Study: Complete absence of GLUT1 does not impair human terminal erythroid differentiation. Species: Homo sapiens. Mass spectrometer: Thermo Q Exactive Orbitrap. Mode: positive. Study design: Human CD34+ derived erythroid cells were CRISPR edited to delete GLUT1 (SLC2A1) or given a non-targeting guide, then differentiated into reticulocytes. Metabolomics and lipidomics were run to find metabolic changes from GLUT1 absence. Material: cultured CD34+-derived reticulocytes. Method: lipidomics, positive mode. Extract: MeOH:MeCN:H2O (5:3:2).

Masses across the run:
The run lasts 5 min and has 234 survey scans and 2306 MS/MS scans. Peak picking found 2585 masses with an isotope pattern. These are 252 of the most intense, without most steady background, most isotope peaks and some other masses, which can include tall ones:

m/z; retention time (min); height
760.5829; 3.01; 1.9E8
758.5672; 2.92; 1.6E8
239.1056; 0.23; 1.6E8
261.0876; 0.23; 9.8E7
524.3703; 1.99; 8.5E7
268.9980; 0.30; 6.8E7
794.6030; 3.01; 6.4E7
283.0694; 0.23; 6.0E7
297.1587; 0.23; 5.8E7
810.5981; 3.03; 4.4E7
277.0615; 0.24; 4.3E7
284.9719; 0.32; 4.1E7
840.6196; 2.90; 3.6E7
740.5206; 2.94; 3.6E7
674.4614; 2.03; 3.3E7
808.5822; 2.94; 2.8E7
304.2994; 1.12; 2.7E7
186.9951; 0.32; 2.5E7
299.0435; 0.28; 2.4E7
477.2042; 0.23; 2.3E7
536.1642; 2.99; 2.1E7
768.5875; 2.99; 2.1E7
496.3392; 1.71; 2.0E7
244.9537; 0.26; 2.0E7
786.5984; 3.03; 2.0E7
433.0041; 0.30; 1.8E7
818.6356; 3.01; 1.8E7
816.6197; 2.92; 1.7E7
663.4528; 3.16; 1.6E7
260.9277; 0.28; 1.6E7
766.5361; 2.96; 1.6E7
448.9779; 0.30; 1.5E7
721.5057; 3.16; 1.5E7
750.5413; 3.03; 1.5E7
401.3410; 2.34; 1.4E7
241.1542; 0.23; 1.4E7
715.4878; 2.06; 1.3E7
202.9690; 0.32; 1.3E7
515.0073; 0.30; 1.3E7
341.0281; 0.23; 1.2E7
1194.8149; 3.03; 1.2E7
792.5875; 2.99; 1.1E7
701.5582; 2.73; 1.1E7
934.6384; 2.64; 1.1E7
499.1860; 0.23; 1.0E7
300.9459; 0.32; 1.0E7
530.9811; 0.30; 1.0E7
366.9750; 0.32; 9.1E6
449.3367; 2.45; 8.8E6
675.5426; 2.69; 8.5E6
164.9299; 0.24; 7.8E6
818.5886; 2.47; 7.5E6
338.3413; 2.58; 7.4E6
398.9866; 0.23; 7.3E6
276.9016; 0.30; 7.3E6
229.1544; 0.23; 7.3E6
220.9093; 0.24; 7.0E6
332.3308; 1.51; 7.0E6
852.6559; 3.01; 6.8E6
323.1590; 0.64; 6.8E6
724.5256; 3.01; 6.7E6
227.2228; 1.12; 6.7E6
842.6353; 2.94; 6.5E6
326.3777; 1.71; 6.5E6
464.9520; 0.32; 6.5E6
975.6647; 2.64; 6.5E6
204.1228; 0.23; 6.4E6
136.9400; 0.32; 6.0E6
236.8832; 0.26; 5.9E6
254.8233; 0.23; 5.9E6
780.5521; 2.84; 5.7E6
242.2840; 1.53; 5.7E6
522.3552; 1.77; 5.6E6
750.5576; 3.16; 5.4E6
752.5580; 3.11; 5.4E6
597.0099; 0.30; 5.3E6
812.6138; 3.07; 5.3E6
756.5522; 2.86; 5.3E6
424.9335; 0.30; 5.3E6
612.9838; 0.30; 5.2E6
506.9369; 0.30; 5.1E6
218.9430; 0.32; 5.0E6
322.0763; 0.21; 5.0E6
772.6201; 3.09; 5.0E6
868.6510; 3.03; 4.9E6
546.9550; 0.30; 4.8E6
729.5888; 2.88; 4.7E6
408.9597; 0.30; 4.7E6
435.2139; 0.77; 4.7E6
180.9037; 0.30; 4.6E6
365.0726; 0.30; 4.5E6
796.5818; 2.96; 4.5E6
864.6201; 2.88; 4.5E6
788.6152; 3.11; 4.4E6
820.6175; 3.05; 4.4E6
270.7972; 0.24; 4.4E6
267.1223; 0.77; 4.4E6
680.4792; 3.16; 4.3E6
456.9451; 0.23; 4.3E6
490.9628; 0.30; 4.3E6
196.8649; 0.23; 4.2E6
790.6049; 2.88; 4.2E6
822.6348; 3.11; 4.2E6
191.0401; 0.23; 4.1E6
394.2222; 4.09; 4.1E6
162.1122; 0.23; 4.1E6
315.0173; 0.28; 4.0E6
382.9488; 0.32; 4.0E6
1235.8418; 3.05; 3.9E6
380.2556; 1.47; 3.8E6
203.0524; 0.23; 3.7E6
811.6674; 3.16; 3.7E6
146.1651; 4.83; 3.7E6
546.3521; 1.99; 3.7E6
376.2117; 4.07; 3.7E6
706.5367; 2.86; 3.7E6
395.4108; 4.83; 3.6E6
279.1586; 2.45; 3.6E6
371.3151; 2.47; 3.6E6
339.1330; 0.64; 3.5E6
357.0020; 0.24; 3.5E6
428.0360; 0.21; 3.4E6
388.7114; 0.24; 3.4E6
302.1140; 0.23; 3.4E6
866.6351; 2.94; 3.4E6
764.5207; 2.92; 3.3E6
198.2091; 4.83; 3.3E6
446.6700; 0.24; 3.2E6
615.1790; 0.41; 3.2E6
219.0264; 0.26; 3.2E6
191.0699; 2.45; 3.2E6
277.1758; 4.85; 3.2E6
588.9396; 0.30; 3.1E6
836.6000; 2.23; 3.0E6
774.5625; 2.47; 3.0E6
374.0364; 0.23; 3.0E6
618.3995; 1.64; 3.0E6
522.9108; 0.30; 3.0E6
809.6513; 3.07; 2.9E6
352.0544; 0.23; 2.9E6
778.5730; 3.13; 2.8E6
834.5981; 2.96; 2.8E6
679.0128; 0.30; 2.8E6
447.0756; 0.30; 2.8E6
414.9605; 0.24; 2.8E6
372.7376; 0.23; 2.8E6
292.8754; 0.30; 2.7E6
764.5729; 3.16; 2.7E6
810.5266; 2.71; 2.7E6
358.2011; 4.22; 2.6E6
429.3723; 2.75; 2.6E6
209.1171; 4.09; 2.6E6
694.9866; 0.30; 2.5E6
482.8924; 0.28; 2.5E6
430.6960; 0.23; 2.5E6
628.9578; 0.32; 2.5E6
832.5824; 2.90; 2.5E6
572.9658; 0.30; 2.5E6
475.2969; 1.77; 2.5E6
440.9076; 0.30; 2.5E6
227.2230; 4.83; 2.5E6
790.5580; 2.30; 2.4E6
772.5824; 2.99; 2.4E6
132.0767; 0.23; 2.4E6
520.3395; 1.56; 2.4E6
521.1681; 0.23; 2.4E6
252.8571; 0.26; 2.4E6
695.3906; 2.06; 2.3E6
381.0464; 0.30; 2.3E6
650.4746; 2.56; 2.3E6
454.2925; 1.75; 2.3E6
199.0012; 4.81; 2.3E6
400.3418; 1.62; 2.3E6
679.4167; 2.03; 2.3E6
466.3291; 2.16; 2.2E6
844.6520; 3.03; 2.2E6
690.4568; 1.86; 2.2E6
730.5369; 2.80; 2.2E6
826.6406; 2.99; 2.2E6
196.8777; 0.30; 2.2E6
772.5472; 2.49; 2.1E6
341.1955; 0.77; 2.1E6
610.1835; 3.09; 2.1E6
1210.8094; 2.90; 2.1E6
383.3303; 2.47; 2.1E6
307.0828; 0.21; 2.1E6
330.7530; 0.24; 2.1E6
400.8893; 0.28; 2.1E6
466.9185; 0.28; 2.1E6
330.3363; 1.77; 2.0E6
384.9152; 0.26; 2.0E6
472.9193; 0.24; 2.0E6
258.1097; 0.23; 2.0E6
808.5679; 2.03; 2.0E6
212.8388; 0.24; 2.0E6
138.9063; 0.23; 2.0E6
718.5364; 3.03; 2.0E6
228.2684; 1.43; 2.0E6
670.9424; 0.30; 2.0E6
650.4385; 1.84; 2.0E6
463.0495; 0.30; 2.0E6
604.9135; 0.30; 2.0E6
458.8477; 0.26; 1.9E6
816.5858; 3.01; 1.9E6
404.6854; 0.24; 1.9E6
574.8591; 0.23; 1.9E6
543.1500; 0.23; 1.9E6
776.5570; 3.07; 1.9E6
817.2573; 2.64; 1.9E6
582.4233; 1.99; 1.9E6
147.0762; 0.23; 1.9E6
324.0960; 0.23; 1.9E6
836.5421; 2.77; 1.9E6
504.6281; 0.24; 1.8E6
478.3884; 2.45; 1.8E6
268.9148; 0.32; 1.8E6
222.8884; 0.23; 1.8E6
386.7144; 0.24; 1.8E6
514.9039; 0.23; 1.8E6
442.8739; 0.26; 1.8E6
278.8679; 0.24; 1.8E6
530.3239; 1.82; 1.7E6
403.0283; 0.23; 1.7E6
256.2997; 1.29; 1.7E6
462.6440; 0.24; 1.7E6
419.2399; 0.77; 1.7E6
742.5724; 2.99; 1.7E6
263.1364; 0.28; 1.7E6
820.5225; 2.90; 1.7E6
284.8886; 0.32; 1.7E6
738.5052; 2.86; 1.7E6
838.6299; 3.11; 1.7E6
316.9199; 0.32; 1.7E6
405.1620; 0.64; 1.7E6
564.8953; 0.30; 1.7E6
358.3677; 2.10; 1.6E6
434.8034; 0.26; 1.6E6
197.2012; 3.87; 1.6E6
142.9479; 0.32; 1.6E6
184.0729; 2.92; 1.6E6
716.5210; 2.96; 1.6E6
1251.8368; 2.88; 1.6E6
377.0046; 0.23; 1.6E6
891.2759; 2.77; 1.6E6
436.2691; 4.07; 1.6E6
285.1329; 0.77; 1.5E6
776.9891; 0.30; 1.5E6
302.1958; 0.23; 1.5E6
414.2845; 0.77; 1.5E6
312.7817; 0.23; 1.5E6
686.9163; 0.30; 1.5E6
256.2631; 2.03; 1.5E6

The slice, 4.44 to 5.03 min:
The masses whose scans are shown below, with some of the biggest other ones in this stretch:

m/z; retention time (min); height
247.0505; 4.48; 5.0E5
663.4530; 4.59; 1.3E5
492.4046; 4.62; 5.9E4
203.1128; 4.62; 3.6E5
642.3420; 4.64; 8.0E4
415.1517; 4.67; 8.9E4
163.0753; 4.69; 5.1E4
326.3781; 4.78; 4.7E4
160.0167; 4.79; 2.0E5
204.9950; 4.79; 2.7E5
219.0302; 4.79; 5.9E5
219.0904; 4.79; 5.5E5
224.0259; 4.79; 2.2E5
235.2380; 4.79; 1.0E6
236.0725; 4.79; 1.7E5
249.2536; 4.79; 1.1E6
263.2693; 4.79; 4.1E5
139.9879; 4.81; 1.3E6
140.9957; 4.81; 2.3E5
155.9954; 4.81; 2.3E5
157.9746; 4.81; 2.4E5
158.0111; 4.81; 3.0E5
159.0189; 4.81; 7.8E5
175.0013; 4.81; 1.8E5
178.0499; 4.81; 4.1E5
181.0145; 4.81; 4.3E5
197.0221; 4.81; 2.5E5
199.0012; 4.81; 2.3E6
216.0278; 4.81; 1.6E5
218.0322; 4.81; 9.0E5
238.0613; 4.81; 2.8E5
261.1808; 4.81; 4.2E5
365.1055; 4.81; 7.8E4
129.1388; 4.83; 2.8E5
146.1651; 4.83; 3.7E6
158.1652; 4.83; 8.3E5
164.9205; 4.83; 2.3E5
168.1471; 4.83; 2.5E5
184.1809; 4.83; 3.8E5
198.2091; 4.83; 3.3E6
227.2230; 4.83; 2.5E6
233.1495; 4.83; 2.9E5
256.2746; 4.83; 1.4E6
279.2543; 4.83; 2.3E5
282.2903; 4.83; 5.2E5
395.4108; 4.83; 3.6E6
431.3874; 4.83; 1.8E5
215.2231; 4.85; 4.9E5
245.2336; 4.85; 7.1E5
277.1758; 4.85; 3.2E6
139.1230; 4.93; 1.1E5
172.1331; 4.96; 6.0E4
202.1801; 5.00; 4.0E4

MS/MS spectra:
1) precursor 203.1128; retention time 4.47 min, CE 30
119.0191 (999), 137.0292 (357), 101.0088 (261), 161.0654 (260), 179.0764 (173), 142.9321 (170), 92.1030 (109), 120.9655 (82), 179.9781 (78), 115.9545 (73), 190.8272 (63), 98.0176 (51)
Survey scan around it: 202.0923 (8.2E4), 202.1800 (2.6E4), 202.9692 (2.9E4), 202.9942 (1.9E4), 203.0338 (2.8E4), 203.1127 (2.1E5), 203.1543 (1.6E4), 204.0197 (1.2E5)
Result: Reads as magnesium adduct ion (MgC8H19O4+).

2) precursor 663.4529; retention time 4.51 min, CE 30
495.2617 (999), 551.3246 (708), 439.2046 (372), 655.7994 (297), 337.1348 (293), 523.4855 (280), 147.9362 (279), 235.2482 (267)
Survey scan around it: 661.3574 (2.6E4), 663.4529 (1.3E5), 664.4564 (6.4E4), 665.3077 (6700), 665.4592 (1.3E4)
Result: Composition C42H64O4P+; not identified further. A better scan would help confirm this.

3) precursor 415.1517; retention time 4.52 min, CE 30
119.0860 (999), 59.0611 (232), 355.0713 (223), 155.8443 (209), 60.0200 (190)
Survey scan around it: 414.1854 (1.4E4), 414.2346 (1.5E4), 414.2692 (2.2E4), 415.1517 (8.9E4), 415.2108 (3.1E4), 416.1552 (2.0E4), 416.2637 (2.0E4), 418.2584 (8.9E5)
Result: Likely Bisphenol A bis(2,3-dihydroxypropyl) ether, CC(C)(c1ccc(OCC(O)CO)cc1)c1ccc(OCC(O)CO)cc1 (C21H28O6, [M+K]+). Class: Benzene and substituted derivatives. This ion alone may not settle the call.
Assigned peaks:
119.0860: C9H11+

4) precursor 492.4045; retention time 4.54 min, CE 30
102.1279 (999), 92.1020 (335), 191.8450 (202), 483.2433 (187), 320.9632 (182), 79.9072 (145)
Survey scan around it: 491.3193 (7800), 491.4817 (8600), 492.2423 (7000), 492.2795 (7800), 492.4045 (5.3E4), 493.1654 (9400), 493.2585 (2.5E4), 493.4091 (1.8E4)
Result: Best ion formula, uncertain: C30H54NO4+. Much of the strong signal is not assigned to this ion.

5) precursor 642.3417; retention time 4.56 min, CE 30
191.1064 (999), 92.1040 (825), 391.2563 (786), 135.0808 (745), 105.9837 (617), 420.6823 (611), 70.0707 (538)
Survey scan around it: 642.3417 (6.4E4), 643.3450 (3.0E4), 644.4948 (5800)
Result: Best ion formula, uncertain: C39H48NO7+. Much of the strong signal is not assigned to this ion.

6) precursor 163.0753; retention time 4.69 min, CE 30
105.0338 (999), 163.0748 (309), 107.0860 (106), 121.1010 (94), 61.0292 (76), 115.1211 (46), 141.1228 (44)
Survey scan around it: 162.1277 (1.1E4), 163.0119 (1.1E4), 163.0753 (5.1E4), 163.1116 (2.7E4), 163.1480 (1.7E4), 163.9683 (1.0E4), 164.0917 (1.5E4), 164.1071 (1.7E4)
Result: Composition C10H11O2+; not identified further.
Assigned peaks:
163.0748: precursor
107.0860: C8H11+
105.0338: C7H5O+
61.0292: C2H5O2+
Chance of each structure for C10H10O2 [M+H]+:
Allyl benzoate, C=CCOC(=O)c1ccccc1: 38%
Benzoylacetone, CC(=O)CC(=O)c1ccccc1: 10%
cyclopropyl benzoate, O=C(OC1CC1)c1ccccc1: 6%
something else: 46%

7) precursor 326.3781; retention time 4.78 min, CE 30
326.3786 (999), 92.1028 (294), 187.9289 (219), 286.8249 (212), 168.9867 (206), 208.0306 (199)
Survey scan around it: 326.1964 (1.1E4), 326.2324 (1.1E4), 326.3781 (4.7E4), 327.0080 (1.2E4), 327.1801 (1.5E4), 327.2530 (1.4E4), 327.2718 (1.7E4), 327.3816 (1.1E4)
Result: Best ion formula, uncertain: C22H48N+. Much of the strong signal is not assigned to this ion.

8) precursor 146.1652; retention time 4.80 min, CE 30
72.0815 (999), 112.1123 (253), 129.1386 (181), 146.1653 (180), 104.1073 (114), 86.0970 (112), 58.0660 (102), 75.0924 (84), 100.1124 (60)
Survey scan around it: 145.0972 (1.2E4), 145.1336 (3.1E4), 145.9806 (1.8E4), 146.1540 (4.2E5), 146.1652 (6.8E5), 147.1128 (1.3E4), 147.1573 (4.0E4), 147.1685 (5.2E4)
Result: [M+H]+, C7H19N3, C(CN)CCNCCCN, spermidine [level 2]. Compound class: Organic nitrogen compounds / Organonitrogen compounds.
Assigned peaks:
146.1653: precursor
129.1386: C7H17N2+
75.0924: C3H11N2+
72.0815: C4H10N+ from *CCCCN
58.0660: C3H8N+

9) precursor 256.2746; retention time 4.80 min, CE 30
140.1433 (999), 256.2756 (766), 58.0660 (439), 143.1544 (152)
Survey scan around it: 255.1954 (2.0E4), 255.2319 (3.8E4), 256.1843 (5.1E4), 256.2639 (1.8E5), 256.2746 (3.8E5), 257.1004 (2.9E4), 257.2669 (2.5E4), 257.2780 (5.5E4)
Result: Ion C15H34N3+, likely [M+H]+ of C15H33N3; structure open.
Assigned peaks:
256.2756: precursor
143.1544: C8H19N2+
140.1433: C9H18N+
58.0660: C3H8N+
Chance of each structure for C15H33N3 [M+H]+:
N'-(2,2,6,6-tetramethylpiperidin-4-yl)hexane-1,6-diamine, CC1(C)CC(NCCCCCCN)CC(C)(C)N1: 18%
something else: 82%

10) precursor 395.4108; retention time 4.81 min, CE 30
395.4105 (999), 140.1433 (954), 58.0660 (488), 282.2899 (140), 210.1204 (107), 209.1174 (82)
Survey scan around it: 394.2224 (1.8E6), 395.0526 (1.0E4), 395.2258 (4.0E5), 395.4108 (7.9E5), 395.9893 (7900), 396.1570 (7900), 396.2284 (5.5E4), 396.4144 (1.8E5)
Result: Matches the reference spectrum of HALS: 61260-55-7. Formula C24H50N4, ion [M+H]+, structure CC1(C)CC(NCCCCCCNC2CC(C)(C)NC(C)(C)C2)CC(C)(C)N1. Class: Organoheterocyclic compounds.
Assigned peaks:
395.4105: precursor
140.1433: C9H18N+ from *C1CC(C)(C)NC(C)(C)C1
58.0660: C3H8N+

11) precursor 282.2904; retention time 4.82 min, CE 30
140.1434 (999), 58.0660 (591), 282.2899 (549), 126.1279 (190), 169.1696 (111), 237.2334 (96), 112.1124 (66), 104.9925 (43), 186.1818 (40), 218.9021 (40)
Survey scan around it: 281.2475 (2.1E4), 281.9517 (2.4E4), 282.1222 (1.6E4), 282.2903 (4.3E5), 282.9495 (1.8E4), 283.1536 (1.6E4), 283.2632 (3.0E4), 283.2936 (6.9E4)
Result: Ion C17H36N3+, likely [M+H]+ of C17H35N3; structure open.
Assigned peaks:
282.2899: precursor
237.2334: C15H29N2+
169.1696: C10H21N2+
140.1434: C9H18N+
126.1279: C8H16N+
112.1124: C7H14N+
58.0660: C3H8N+
Chance of each structure for C17H35N3 [M+H]+:
CC1CN(C)C(C)CC1NC1CC(C)(C)NC(C)(C)C1: 13%
something else: 87%

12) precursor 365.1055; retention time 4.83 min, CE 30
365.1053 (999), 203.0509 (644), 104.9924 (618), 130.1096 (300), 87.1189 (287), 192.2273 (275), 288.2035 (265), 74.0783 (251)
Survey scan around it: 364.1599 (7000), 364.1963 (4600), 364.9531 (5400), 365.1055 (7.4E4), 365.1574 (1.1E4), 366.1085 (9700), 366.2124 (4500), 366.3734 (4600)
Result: Best ion formula, uncertain: C12H22NaO11+. Much of the strong signal is not assigned to this ion.

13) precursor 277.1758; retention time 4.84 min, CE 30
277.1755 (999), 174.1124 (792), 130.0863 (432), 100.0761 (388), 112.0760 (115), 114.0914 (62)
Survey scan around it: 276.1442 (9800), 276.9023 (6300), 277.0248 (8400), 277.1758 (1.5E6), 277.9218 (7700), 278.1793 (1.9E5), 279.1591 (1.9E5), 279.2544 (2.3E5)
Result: Ion C12H25N2O5+, likely [M+H]+ of C12H24N2O5; structure open. Class: Oxazinanes.
Assigned peaks:
277.1755: precursor
174.1124: C8H16NO3+
130.0863: C6H12NO2+
114.0914: C6H12NO+
112.0760: C6H10NO+
100.0761: C5H10NO+
Chance of each structure for C12H24N2O5 [M+H]+:
[O-][N+]1(CCOCC[N+]2([O-])CCOCC2)CCOCC1 (in silico): 15%
4-[2-(2-morpholin-4-yloxyethoxy)ethoxy]morpholine, C(CON1CCOCC1)OCCON1CCOCC1: 4%
something else: 81%

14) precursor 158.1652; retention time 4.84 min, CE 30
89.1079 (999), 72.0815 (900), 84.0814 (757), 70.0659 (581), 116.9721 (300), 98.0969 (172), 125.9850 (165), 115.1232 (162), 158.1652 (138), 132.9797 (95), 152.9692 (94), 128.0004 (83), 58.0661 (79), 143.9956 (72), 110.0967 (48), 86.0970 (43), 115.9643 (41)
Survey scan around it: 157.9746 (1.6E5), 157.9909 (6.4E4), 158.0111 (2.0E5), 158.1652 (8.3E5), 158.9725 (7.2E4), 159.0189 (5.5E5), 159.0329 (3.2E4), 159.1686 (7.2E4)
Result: Ion C8H20N3+, likely [M+H]+ of C8H19N3; structure open. Class: Organonitrogen compounds.
Assigned peaks:
158.1652: precursor
115.1232: C6H15N2+
98.0969: C6H12N+
89.1079: C4H13N2+
86.0970: C5H12N+
84.0814: C5H10N+
72.0815: C4H10N+
70.0659: C4H8N+
58.0661: C3H8N+
Chance of each structure for C8H19N3 [M+H]+:
NCC=CCNCCCCN (in silico): 15%
CNCCCNCC=CCN (in silico): 3%
something else: 82%

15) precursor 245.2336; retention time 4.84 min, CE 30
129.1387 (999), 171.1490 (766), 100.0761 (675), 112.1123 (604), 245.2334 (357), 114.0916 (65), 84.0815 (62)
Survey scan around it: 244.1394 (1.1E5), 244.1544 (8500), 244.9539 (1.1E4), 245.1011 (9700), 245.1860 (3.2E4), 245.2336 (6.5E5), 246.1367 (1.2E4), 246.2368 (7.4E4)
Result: Neutral formula C12H28N4O ([M+H]+); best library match N1-acetylspermine, SMILES CC(O)=NCCCNCCCCNCCCN. Compound class: Organic acids and derivatives / Carboxylic acids and derivatives.
Assigned peaks:
245.2334: precursor
171.1490: C9H19N2O+ from *CCCCNCCCN=C(C)O
129.1387: C7H17N2+ from *CCCCNCCCN
112.1123: C7H14N+
100.0761: C5H10NO+ from *CCCN=C(C)O
84.0815: C5H10N+

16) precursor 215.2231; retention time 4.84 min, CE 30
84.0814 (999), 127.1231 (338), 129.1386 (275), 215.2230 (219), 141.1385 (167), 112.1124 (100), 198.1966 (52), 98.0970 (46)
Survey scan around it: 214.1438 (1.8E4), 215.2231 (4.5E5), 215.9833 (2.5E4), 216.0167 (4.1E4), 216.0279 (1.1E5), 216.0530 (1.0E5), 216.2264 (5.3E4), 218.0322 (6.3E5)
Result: Ion C11H27N4+, likely [M+H]+ of C11H26N4; structure open. Class: Organonitrogen compounds.
Assigned peaks:
215.2230: precursor
198.1966: C11H24N3+
141.1385: C8H17N2+
129.1386: C7H17N2+
127.1231: C7H15N2+
112.1124: C7H14N+
98.0970: C6H12N+
84.0814: C5H10N+
Chance of each structure for C11H26N4 [M+H]+:
C=NCCCNCCCCNCCCN: 23%
1,4,8,12-tetrazacyclopentadecane, C1CNCCCNCCNCCCNC1: 6%
1,4,7,11-tetrazacyclopentadecane, C1CCNCCNCCNCCCNC1: 4%
something else: 67%

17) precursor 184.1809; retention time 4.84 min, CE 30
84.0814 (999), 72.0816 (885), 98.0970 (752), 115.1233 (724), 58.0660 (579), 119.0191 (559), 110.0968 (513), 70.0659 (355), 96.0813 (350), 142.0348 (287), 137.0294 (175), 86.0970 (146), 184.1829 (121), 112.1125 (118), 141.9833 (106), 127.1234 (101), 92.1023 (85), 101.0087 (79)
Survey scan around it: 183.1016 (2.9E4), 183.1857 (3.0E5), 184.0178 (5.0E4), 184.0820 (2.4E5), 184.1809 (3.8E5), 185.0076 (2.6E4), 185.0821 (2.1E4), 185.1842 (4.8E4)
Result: Composition C10H22N3+; not identified further.
Assigned peaks:
184.1829: precursor
127.1234: C7H15N2+
115.1233: C6H15N2+
112.1125: C7H14N+
110.0968: C7H12N+
98.0970: C6H12N+
96.0813: C6H10N+
86.0970: C5H12N+
84.0814: C5H10N+
72.0816: C4H10N+
70.0659: C4H8N+
58.0660: C3H8N+

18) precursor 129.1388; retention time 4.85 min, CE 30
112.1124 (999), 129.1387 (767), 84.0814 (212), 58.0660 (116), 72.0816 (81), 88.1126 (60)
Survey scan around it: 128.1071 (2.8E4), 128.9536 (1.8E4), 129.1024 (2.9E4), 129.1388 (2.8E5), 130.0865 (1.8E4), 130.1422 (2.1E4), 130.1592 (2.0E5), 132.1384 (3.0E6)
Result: Elutes with scan 8, and together they fit one molecule, C7H19N3, as [M+H]+ there and [M+H-NH3]+ here. The ion is then C7H17N2+.
Assigned peaks:
129.1387: precursor
112.1124: C7H14N+
88.1126: C5H14N+
84.0814: C5H10N+
72.0816: C4H10N+
58.0660: C3H8N+

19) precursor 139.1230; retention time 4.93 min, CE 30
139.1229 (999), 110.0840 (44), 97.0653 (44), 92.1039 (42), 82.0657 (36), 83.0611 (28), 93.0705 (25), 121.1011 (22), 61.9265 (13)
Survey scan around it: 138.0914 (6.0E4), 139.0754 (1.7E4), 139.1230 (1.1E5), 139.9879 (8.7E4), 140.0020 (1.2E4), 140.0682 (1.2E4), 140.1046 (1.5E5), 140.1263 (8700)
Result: Ion C8H15N2+, likely [M+H]+ of C8H14N2; structure open.
Assigned peaks:
139.1229: precursor
93.0705: C7H9+
83.0611: C4H7N2+
82.0657: C5H8N+

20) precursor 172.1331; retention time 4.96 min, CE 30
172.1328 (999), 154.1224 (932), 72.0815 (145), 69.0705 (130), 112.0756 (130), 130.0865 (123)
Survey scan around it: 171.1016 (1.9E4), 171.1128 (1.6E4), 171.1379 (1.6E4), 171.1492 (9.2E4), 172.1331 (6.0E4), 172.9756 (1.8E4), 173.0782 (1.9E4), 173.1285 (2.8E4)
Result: Ion C9H18NO2+, likely [M+H]+ of C9H17NO2; structure open.
Assigned peaks:
172.1328: precursor
154.1224: C9H16NO+
130.0865: C6H12NO2+
112.0756: C6H10NO+
72.0815: C4H10N+
69.0705: C5H9+

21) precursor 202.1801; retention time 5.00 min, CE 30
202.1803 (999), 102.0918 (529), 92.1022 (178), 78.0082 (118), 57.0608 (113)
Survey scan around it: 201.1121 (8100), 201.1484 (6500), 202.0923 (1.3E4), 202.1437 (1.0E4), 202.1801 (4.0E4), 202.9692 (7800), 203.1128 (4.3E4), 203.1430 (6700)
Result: Composition C11H24NO2+; not identified further.
Assigned peaks:
202.1803: precursor
102.0918: C5H12NO+
Chance of each structure for C11H23NO2 [M+H]+:
4-Hydroxy-1-(2-hydroxyethyl)-2,2,6,6-tetramethylpiperidine, CC1(C)CC(O)CC(C)(C)N1CCO: 15%
something else: 85%

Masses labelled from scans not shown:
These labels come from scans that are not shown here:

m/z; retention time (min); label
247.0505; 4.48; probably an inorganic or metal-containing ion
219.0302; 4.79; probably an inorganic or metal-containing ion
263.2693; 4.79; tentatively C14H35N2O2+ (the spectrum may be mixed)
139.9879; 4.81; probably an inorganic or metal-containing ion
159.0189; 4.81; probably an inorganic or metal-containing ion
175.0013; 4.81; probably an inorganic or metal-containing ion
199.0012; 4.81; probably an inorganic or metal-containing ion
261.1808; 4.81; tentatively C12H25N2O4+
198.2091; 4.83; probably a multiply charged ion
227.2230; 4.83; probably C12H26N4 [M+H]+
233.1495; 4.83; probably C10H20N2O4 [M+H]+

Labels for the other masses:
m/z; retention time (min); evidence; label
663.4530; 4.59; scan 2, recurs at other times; probably C42H64O4P+ (perhaps background, or a peak's tail)
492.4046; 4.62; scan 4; tentatively C30H54NO4+ (the spectrum may be mixed)
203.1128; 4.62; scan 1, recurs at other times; probably a magnesium adduct ion (perhaps background, or a peak's tail)
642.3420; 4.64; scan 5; tentatively C39H48NO7+ (the spectrum may be mixed)
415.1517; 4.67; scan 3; likely Bisphenol A bis(2,3-dihydroxypropyl) ether, C21H28O6 [M+K]+, usually a lab contaminant
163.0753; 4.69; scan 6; C10H11O2+
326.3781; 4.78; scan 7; tentatively C22H48N+ (the spectrum may be mixed)
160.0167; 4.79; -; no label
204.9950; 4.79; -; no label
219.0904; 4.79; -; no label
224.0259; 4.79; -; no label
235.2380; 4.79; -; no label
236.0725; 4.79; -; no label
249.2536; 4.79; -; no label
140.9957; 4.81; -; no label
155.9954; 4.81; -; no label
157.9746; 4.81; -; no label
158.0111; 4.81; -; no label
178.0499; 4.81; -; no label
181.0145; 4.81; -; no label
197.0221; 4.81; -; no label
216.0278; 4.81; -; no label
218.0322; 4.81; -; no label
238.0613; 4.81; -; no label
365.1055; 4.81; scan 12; tentatively C12H22NaO11+ (the spectrum may be mixed)
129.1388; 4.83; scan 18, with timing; probably [M+H-NH3]+ of the molecule that gives 146.1651 (putatively spermidine)
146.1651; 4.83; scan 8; putatively spermidine, C7H19N3 [M+H]+
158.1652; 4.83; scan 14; probably C8H19N3 [M+H]+
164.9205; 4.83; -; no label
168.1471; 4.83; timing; probably [M+Na]+ of the molecule that gives 146.1651 (putatively spermidine)
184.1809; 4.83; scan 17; C10H22N3+
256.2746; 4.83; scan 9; probably C15H33N3 [M+H]+
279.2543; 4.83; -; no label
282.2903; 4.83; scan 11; probably C17H35N3 [M+H]+
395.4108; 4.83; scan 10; putatively HALS: 61260-55-7, C24H50N4 [M+H]+, usually a lab contaminant
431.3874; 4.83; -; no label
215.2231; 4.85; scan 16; probably C11H26N4 [M+H]+
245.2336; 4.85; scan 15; putatively N1-acetylspermine, C12H28N4O [M+H]+
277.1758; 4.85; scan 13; probably C12H24N2O5 [M+H]+
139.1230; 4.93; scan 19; probably C8H14N2 [M+H]+
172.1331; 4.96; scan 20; probably C9H17NO2 [M+H]+
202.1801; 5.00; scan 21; C11H24NO2+

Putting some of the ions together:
- At 4.83 min, 3 masses probably come from one molecule, putatively spermidine (C7H19N3): 146.1651 [M+H]+, 168.1471 [M+Na]+ and 129.1388 [M+H-NH3]+.